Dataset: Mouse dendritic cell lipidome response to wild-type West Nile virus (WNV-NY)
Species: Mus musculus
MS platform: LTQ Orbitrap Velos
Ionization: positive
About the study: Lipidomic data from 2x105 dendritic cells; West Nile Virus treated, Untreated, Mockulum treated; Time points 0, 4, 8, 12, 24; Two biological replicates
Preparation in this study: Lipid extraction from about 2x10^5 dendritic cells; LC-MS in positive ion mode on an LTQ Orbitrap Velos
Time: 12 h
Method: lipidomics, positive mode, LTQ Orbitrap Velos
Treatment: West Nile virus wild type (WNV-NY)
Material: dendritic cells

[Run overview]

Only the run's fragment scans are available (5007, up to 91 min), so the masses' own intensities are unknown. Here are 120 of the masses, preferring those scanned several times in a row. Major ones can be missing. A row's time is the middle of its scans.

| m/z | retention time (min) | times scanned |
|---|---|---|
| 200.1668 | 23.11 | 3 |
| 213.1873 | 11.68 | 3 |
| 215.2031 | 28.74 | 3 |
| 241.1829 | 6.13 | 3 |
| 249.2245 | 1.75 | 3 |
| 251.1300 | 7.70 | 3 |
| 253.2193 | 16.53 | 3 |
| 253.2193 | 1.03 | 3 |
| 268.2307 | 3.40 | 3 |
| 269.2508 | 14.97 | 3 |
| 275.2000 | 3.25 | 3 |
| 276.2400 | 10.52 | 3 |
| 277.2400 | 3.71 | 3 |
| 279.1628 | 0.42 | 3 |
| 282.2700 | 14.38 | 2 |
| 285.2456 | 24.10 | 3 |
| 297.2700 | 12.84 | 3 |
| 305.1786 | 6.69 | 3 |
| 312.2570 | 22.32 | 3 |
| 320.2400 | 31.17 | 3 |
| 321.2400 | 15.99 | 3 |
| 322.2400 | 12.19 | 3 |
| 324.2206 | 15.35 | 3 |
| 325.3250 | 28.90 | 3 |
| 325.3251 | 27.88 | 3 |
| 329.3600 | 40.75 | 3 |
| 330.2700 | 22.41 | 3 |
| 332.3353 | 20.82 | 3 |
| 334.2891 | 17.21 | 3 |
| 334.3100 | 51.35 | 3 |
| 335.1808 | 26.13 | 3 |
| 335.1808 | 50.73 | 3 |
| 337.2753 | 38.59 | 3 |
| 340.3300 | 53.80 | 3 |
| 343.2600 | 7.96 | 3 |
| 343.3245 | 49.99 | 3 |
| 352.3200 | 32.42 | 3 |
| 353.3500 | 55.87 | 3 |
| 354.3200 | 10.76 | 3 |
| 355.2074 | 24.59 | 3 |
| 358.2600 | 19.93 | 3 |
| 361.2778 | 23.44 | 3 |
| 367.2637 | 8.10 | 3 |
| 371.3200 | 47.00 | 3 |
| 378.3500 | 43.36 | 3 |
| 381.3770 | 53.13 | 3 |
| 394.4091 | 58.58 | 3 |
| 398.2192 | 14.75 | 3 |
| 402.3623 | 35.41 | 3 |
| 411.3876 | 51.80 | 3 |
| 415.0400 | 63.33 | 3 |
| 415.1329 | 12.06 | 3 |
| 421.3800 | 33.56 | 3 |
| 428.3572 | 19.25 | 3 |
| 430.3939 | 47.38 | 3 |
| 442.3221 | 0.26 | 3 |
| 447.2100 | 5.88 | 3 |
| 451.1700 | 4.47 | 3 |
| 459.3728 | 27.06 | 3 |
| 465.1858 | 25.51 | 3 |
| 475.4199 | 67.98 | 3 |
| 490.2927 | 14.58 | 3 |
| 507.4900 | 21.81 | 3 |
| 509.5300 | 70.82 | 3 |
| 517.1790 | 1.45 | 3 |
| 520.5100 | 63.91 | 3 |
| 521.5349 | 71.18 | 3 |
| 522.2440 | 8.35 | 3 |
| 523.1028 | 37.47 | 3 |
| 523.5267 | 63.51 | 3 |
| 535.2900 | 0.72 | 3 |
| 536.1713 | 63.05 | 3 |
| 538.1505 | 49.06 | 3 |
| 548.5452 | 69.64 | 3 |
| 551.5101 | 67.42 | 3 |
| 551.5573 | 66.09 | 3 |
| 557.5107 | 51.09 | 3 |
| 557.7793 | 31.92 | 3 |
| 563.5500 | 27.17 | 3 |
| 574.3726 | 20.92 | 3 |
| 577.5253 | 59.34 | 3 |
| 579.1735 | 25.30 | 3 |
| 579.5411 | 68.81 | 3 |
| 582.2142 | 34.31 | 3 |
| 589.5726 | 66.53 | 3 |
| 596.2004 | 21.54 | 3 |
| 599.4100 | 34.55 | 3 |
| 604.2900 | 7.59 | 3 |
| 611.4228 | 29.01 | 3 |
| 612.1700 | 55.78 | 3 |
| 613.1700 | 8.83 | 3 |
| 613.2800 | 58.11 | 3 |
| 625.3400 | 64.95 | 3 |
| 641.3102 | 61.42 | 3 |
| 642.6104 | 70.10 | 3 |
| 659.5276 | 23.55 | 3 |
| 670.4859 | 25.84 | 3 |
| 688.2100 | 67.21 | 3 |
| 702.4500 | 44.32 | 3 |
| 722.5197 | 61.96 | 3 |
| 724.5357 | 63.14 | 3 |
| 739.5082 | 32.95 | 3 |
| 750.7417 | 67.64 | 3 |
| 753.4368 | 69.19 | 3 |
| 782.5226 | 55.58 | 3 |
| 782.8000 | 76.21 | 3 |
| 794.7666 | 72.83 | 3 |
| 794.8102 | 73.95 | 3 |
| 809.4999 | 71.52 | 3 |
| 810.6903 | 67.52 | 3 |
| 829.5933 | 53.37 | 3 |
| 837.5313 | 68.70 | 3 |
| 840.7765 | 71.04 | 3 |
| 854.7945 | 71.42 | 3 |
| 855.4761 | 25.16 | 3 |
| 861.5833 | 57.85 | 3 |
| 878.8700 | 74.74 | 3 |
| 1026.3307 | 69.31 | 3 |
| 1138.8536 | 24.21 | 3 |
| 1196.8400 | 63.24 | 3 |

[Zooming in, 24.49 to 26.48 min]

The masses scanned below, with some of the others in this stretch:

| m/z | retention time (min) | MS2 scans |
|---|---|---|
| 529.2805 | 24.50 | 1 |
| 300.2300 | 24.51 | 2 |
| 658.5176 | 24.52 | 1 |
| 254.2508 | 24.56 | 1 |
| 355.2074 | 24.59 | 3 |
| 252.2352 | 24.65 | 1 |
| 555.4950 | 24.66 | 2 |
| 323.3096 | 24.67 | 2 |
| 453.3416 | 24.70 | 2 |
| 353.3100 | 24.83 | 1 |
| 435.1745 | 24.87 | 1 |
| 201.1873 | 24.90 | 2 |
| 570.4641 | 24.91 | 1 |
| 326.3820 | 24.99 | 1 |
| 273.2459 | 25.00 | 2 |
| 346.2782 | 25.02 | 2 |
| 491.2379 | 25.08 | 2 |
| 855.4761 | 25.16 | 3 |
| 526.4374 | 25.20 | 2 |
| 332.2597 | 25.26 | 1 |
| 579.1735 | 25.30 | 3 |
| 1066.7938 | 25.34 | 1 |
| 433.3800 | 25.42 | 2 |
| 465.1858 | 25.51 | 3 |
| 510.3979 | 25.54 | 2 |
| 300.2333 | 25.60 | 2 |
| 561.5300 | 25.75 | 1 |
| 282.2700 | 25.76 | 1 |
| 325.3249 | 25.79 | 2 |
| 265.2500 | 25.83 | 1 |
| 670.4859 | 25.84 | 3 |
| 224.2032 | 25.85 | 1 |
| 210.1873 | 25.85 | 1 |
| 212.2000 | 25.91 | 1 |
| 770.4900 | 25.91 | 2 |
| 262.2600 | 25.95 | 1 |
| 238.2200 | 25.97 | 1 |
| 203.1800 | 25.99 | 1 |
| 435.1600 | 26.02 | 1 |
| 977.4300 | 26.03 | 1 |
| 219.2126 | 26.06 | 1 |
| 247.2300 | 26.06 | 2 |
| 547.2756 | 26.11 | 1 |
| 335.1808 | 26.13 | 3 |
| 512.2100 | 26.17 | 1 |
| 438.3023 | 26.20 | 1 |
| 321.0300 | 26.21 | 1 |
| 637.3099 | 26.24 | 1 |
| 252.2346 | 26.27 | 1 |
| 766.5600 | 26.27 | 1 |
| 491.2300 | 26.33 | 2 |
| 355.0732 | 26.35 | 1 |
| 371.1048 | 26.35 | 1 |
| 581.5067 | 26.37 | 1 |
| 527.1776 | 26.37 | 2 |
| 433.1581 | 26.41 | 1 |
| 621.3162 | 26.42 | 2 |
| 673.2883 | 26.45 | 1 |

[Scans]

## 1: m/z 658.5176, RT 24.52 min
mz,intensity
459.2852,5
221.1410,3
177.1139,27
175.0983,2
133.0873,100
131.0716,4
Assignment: C33H72NO11+; most likely C33H68O11 as [M+NH4]+. No structure assigned. Estimated probability 0.96. Class: Organooxygen compounds.
Possible structures for C33H68O11 [M+NH4]+ (probability): CC(C)CCCCCCCCCCOCCOCCOCCOCCOCCOCCOCCOCCOCCOCCO (0.24); C13-Alcohol-10-ethoxylate, CCCCCCCCCCCCCOCCOCCOCCOCCOCCOCCOCCOCCOCCOCCO (0.20); something else (0.56)
Assigned peaks: m/z 131.0716 C6H11O3+; m/z 133.0873 C6H13O3+; m/z 177.1139 C8H17O4+; m/z 459.2852 C20H43O11+

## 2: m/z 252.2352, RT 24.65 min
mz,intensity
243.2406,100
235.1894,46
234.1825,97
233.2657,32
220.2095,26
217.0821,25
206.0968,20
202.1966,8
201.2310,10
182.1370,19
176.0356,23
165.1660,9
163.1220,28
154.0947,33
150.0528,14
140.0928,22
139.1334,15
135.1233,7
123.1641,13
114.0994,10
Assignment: Mass differences fit CH4O to 220.2095.

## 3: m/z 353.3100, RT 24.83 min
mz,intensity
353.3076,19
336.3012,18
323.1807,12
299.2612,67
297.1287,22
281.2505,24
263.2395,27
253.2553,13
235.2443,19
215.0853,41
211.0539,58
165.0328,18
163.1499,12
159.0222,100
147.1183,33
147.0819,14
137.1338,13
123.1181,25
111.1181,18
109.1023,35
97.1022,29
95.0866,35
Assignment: Best ion formula, uncertain: C22H41O3+. A better scan would help confirm this. Estimated probability 0.79.
Assigned peaks: m/z 95.0866 C7H11+; m/z 97.1022 C7H13+; m/z 109.1023 C8H13+; m/z 111.1181 C8H15+; m/z 123.1181 C9H15+; m/z 137.1338 C10H17+; m/z 147.0819 C10H11O+; m/z 147.1183 C11H15+; m/z 163.1499 C12H19+; m/z 235.2443 C17H31+; m/z 253.2553 C17H33O+; m/z 263.2395 C18H31O+; m/z 281.2505 C18H33O2+; m/z 299.2612 C18H35O3+; m/z 353.3076 C22H41O3+ precursor

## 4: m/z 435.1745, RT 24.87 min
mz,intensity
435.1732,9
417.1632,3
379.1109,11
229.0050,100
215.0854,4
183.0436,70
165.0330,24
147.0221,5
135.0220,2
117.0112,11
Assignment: C19H33O7P2+; most likely C19H32O7P2 as [M+H]+. No structure assigned. Estimated probability 0.94. Class: Benzene and substituted derivatives.
Possible structures for C19H32O7P2 [M+H]+ (probability): CC(C)(C)c1ccc(OP2OCC(CO)(COP(O)O)CO2)c(C(C)(C)C)c1 (in silico) (0.20); something else (0.80)
Assigned peaks: m/z 147.0221 C5H8O3P+; m/z 165.0330 C5H10O4P+; m/z 379.1109 C15H25O7P2+; m/z 435.1732 C19H33O7P2+ precursor

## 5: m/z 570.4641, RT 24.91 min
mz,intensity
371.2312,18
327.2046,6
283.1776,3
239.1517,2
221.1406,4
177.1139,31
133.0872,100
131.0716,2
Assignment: C29H64NO9+; most likely C29H60O9 as [M+NH4]+. No structure assigned. Estimated probability 0.92.
Possible structures for C29H60O9 [M+NH4]+ (probability): CCCCCCCCCCCC(C)OCCOCCOCCOCCOCCOCCOCCOCCO (0.27); CCCCCCCCCCCCCOCCOCCOCCOCCOCCOCCOCCOCCO (0.18); something else (0.55)
Assigned peaks: m/z 133.0872 C6H13O3+; m/z 177.1139 C8H17O4+; m/z 221.1406 C10H21O5+; m/z 327.2046 C14H31O8+; m/z 371.2312 C16H35O9+

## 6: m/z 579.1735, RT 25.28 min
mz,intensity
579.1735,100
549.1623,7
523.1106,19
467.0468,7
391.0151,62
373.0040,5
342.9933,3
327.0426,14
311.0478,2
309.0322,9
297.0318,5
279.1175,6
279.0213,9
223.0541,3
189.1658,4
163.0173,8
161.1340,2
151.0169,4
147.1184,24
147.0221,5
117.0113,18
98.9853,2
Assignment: Mass differences fit CH2O to 549.1623, C4H8 to 523.1106. Ranked ion formulas (unconfirmed): C31H33O7P2+ 0.13.

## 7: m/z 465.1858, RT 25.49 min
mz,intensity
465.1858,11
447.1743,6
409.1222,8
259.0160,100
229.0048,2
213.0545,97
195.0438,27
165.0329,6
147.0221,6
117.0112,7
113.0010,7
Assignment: Ranked ion formulas (unconfirmed): C29H25N2O4+ 0.10.

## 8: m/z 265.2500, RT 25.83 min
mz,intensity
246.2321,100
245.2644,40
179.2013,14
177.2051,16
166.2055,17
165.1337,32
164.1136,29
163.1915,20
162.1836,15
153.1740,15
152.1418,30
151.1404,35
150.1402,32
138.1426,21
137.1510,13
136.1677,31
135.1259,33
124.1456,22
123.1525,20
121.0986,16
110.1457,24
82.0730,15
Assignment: No annotation.

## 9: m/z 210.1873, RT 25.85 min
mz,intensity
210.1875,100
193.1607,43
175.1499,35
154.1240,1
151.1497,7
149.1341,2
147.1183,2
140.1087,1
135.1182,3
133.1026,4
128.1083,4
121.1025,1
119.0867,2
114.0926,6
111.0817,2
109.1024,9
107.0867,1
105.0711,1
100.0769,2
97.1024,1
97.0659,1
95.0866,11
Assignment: Composition C13H24NO+; not identified further. Estimated probability 0.92.
Assigned peaks: m/z 95.0866 C7H11+; m/z 100.0769 C5H10NO+; m/z 109.1024 C8H13+; m/z 111.0817 C7H11O+; m/z 114.0926 C6H12NO+; m/z 128.1083 C7H14NO+; m/z 133.1026 C10H13+; m/z 135.1182 C10H15+; m/z 147.1183 C11H15+; m/z 149.1341 C11H17+; m/z 151.1497 C11H19+; m/z 175.1499 C13H19+; m/z 193.1607 C13H21O+; m/z 210.1875 C13H24NO+ precursor

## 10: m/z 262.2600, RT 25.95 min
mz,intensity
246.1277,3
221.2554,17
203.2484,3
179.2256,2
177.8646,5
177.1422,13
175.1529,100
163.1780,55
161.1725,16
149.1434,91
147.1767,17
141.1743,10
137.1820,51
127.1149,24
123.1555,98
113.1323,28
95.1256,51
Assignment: No annotation.

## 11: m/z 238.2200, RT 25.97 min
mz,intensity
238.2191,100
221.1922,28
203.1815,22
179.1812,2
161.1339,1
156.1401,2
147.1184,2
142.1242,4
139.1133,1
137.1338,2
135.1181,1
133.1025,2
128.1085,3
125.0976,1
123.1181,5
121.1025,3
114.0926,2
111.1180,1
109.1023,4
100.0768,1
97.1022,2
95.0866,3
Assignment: Composition C15H28NO+; not identified further. Estimated probability 0.99.
Assigned peaks: m/z 95.0866 C7H11+; m/z 97.1022 C7H13+; m/z 100.0768 C5H10NO+; m/z 109.1023 C8H13+; m/z 114.0926 C6H12NO+; m/z 121.1025 C9H13+; m/z 123.1181 C9H15+; m/z 125.0976 C8H13O+; m/z 128.1085 C7H14NO+; m/z 135.1181 C10H15+; m/z 137.1338 C10H17+; m/z 139.1133 C9H15O+; m/z 142.1242 C8H16NO+; m/z 156.1401 C9H18NO+; m/z 161.1339 C12H17+; m/z 179.1812 C13H23+; m/z 203.1815 C15H23+; m/z 221.1922 C15H25O+; m/z 238.2191 C15H28NO+ precursor

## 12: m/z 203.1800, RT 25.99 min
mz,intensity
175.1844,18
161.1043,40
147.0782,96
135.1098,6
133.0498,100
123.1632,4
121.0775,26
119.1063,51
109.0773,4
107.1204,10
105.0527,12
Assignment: Mass differences fit CO to 175.1844.

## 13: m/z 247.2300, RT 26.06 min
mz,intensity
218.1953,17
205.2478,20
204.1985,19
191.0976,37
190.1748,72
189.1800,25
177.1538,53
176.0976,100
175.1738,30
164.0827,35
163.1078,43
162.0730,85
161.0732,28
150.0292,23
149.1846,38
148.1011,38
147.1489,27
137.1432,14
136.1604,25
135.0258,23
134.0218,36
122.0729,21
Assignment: No confident match or formula.

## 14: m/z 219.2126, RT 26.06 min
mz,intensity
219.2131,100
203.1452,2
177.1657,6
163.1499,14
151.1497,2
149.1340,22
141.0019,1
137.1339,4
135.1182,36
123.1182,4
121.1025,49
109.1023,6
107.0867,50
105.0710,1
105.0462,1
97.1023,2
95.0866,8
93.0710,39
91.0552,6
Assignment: Composition C16H27+; not identified further. Estimated probability 1.00.
Assigned peaks: m/z 91.0552 C7H7+; m/z 93.0710 C7H9+; m/z 95.0866 C7H11+; m/z 107.0867 C8H11+; m/z 109.1023 C8H13+; m/z 121.1025 C9H13+; m/z 123.1182 C9H15+; m/z 135.1182 C10H15+; m/z 137.1339 C10H17+; m/z 149.1340 C11H17+; m/z 163.1499 C12H19+; m/z 177.1657 C13H21+; m/z 219.2131 C16H27+ precursor

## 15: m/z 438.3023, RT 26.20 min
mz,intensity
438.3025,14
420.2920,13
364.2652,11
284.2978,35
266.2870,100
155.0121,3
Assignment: [M+H]+ of LPE O-16:1, C21H44NO6P. Estimated probability 0.93.
Assigned peaks: m/z 266.2870 C18H36N+; m/z 284.2978 C18H38NO+; m/z 364.2652 C18H39NO4P+; m/z 420.2920 C21H43NO5P+; m/z 438.3025 C21H45NO6P+ precursor

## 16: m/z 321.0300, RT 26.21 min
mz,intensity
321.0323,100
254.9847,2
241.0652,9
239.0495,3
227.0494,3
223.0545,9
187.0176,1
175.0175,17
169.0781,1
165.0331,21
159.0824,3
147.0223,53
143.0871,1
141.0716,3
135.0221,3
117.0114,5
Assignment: Mass differences fit HPO3 to 241.0652, H3PO4 to 223.0545. Ranked ion formulas (unconfirmed): C11H15O7P2+ 0.45.

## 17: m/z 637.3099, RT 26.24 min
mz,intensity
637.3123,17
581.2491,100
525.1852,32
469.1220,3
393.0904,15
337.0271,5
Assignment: Mass differences fit C4H8 to 581.2491. Ranked ion formulas (unconfirmed): C29H49O15+ 0.40.

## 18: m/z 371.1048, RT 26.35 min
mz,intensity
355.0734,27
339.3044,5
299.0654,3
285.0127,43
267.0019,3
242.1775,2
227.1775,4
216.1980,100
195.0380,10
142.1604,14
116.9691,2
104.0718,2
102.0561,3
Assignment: Reads as metal adduct ion. Estimated probability 0.94.

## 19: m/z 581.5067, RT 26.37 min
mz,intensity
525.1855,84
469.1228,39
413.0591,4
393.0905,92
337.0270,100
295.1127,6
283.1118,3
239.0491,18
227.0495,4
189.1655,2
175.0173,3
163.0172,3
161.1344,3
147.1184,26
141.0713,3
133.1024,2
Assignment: Best ion formula, uncertain: C36H66N2NaO2+. Another ion of the same compound would help confirm this. Some main peaks are unassigned, so the spectrum may be mixed.

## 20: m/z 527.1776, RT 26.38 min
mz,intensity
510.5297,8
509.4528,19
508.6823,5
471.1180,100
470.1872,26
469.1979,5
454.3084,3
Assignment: Mass differences fit C4H8 to 471.1180. Ranked ion formulas (unconfirmed): C24H31O13+ 0.15.

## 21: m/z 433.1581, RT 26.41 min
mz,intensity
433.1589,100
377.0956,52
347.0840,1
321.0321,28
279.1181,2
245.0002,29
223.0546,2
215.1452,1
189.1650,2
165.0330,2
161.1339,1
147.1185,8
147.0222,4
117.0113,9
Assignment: Best ion formula, uncertain: C19H31O7P2+. Estimated probability 0.54.
Possible structures for C19H30O7P2 [M+H]+ (probability): CC(C)(C)c1ccc(OP2(=O)OCC3(COP(=O)(O)C3)CO2)c(C(C)(C)C)c1 (in silico) (0.16); something else (0.84)
Assigned peaks: m/z 147.0222 C5H8O3P+; m/z 147.1185 C11H15+; m/z 245.0002 C5H11O7P2+; m/z 321.0321 C11H15O7P2+; m/z 377.0956 C15H23O7P2+; m/z 433.1589 C19H31O7P2+ precursor

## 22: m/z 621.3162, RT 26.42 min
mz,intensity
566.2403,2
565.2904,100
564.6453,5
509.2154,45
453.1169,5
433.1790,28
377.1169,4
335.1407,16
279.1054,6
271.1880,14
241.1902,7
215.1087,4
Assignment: C33H51O7P2+; most likely C33H50O7P2 as [M+H]+. No structure assigned. A better scan would help confirm this. Estimated probability 0.89.
Possible structures for C33H50O7P2 [M+H]+ (probability): CC(C)(C)c1ccc(OP2OCC3(CO2)COP(=O)(Oc2ccc(C(C)(C)C)cc2C(C)(C)C)OC3)c(C(C)(C)C)c1 (0.29); CC(C)(C)c1ccc(OP2(=O)OCC3(CO2)COP(=O)(c2ccc(C(C)(C)C)cc2C(C)(C)C)OC3)c(C(C)(C)C)c1 (in silico) (0.03); something else (0.68)
Assigned peaks: m/z 565.2904 C30H47O6P2+

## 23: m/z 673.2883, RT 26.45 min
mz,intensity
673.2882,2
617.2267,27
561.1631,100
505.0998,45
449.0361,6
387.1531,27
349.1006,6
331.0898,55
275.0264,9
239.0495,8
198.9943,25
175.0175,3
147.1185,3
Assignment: Mass differences fit C4H8 to 617.2267. Ranked ion formulas (unconfirmed): C28H50O16P+ 0.17.

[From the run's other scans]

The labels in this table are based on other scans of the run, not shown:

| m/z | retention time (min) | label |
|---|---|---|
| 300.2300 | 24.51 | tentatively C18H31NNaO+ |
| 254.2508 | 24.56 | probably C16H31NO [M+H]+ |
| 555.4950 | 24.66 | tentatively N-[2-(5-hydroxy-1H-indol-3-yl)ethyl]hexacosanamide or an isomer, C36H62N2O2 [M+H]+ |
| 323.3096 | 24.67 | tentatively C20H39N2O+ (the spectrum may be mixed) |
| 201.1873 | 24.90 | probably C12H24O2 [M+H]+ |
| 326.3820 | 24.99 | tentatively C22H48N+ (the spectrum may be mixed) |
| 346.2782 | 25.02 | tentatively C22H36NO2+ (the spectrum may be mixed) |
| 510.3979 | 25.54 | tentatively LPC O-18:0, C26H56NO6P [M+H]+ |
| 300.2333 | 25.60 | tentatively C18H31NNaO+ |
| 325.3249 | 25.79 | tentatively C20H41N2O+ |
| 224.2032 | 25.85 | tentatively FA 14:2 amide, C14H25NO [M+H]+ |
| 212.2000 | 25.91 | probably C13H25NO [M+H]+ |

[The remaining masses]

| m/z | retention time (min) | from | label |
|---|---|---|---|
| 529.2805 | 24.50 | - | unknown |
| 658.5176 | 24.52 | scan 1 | probably C33H68O11 [M+NH4]+ |
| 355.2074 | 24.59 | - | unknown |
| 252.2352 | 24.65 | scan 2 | unknown |
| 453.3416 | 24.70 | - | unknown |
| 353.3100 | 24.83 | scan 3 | tentatively C22H41O3+ |
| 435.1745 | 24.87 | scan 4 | probably C19H32O7P2 [M+H]+ |
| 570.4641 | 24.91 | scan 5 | probably C29H60O9 [M+NH4]+ |
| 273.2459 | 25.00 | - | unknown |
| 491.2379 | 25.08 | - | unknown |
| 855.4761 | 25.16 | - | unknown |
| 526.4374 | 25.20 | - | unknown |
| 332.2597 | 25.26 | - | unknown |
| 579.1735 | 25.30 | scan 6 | unknown |
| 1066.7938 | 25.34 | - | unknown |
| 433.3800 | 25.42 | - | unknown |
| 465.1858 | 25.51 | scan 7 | unknown |
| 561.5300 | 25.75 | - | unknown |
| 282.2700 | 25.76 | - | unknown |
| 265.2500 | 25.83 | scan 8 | unknown |
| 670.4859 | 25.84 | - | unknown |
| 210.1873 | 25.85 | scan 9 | C13H24NO+ |
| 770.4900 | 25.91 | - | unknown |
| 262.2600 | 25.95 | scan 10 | unknown |
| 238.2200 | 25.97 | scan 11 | C15H28NO+ |
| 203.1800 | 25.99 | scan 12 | unknown |
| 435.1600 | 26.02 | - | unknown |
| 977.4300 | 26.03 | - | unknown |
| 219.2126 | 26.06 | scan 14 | C16H27+ |
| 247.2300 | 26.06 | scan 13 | unknown |
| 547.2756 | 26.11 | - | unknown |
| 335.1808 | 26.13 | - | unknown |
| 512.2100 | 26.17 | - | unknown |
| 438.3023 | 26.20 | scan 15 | LPE O-16:1, C21H44NO6P [M+H]+ |
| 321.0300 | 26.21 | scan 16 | unknown |
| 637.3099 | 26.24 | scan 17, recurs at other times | unknown (perhaps background, or a peak's tail) |
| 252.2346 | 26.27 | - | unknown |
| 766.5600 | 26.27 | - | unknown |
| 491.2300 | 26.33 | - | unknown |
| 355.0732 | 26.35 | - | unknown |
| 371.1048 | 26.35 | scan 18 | probably a metal adduct ion |
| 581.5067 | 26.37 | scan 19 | tentatively C36H66N2NaO2+ (the spectrum may be mixed) |
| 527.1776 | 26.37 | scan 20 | unknown |
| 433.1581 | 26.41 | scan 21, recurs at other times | tentatively C19H31O7P2+ (perhaps background, or a peak's tail) |
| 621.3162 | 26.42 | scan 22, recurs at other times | probably C33H50O7P2 [M+H]+ (perhaps background, or a peak's tail) |
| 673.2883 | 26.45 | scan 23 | unknown |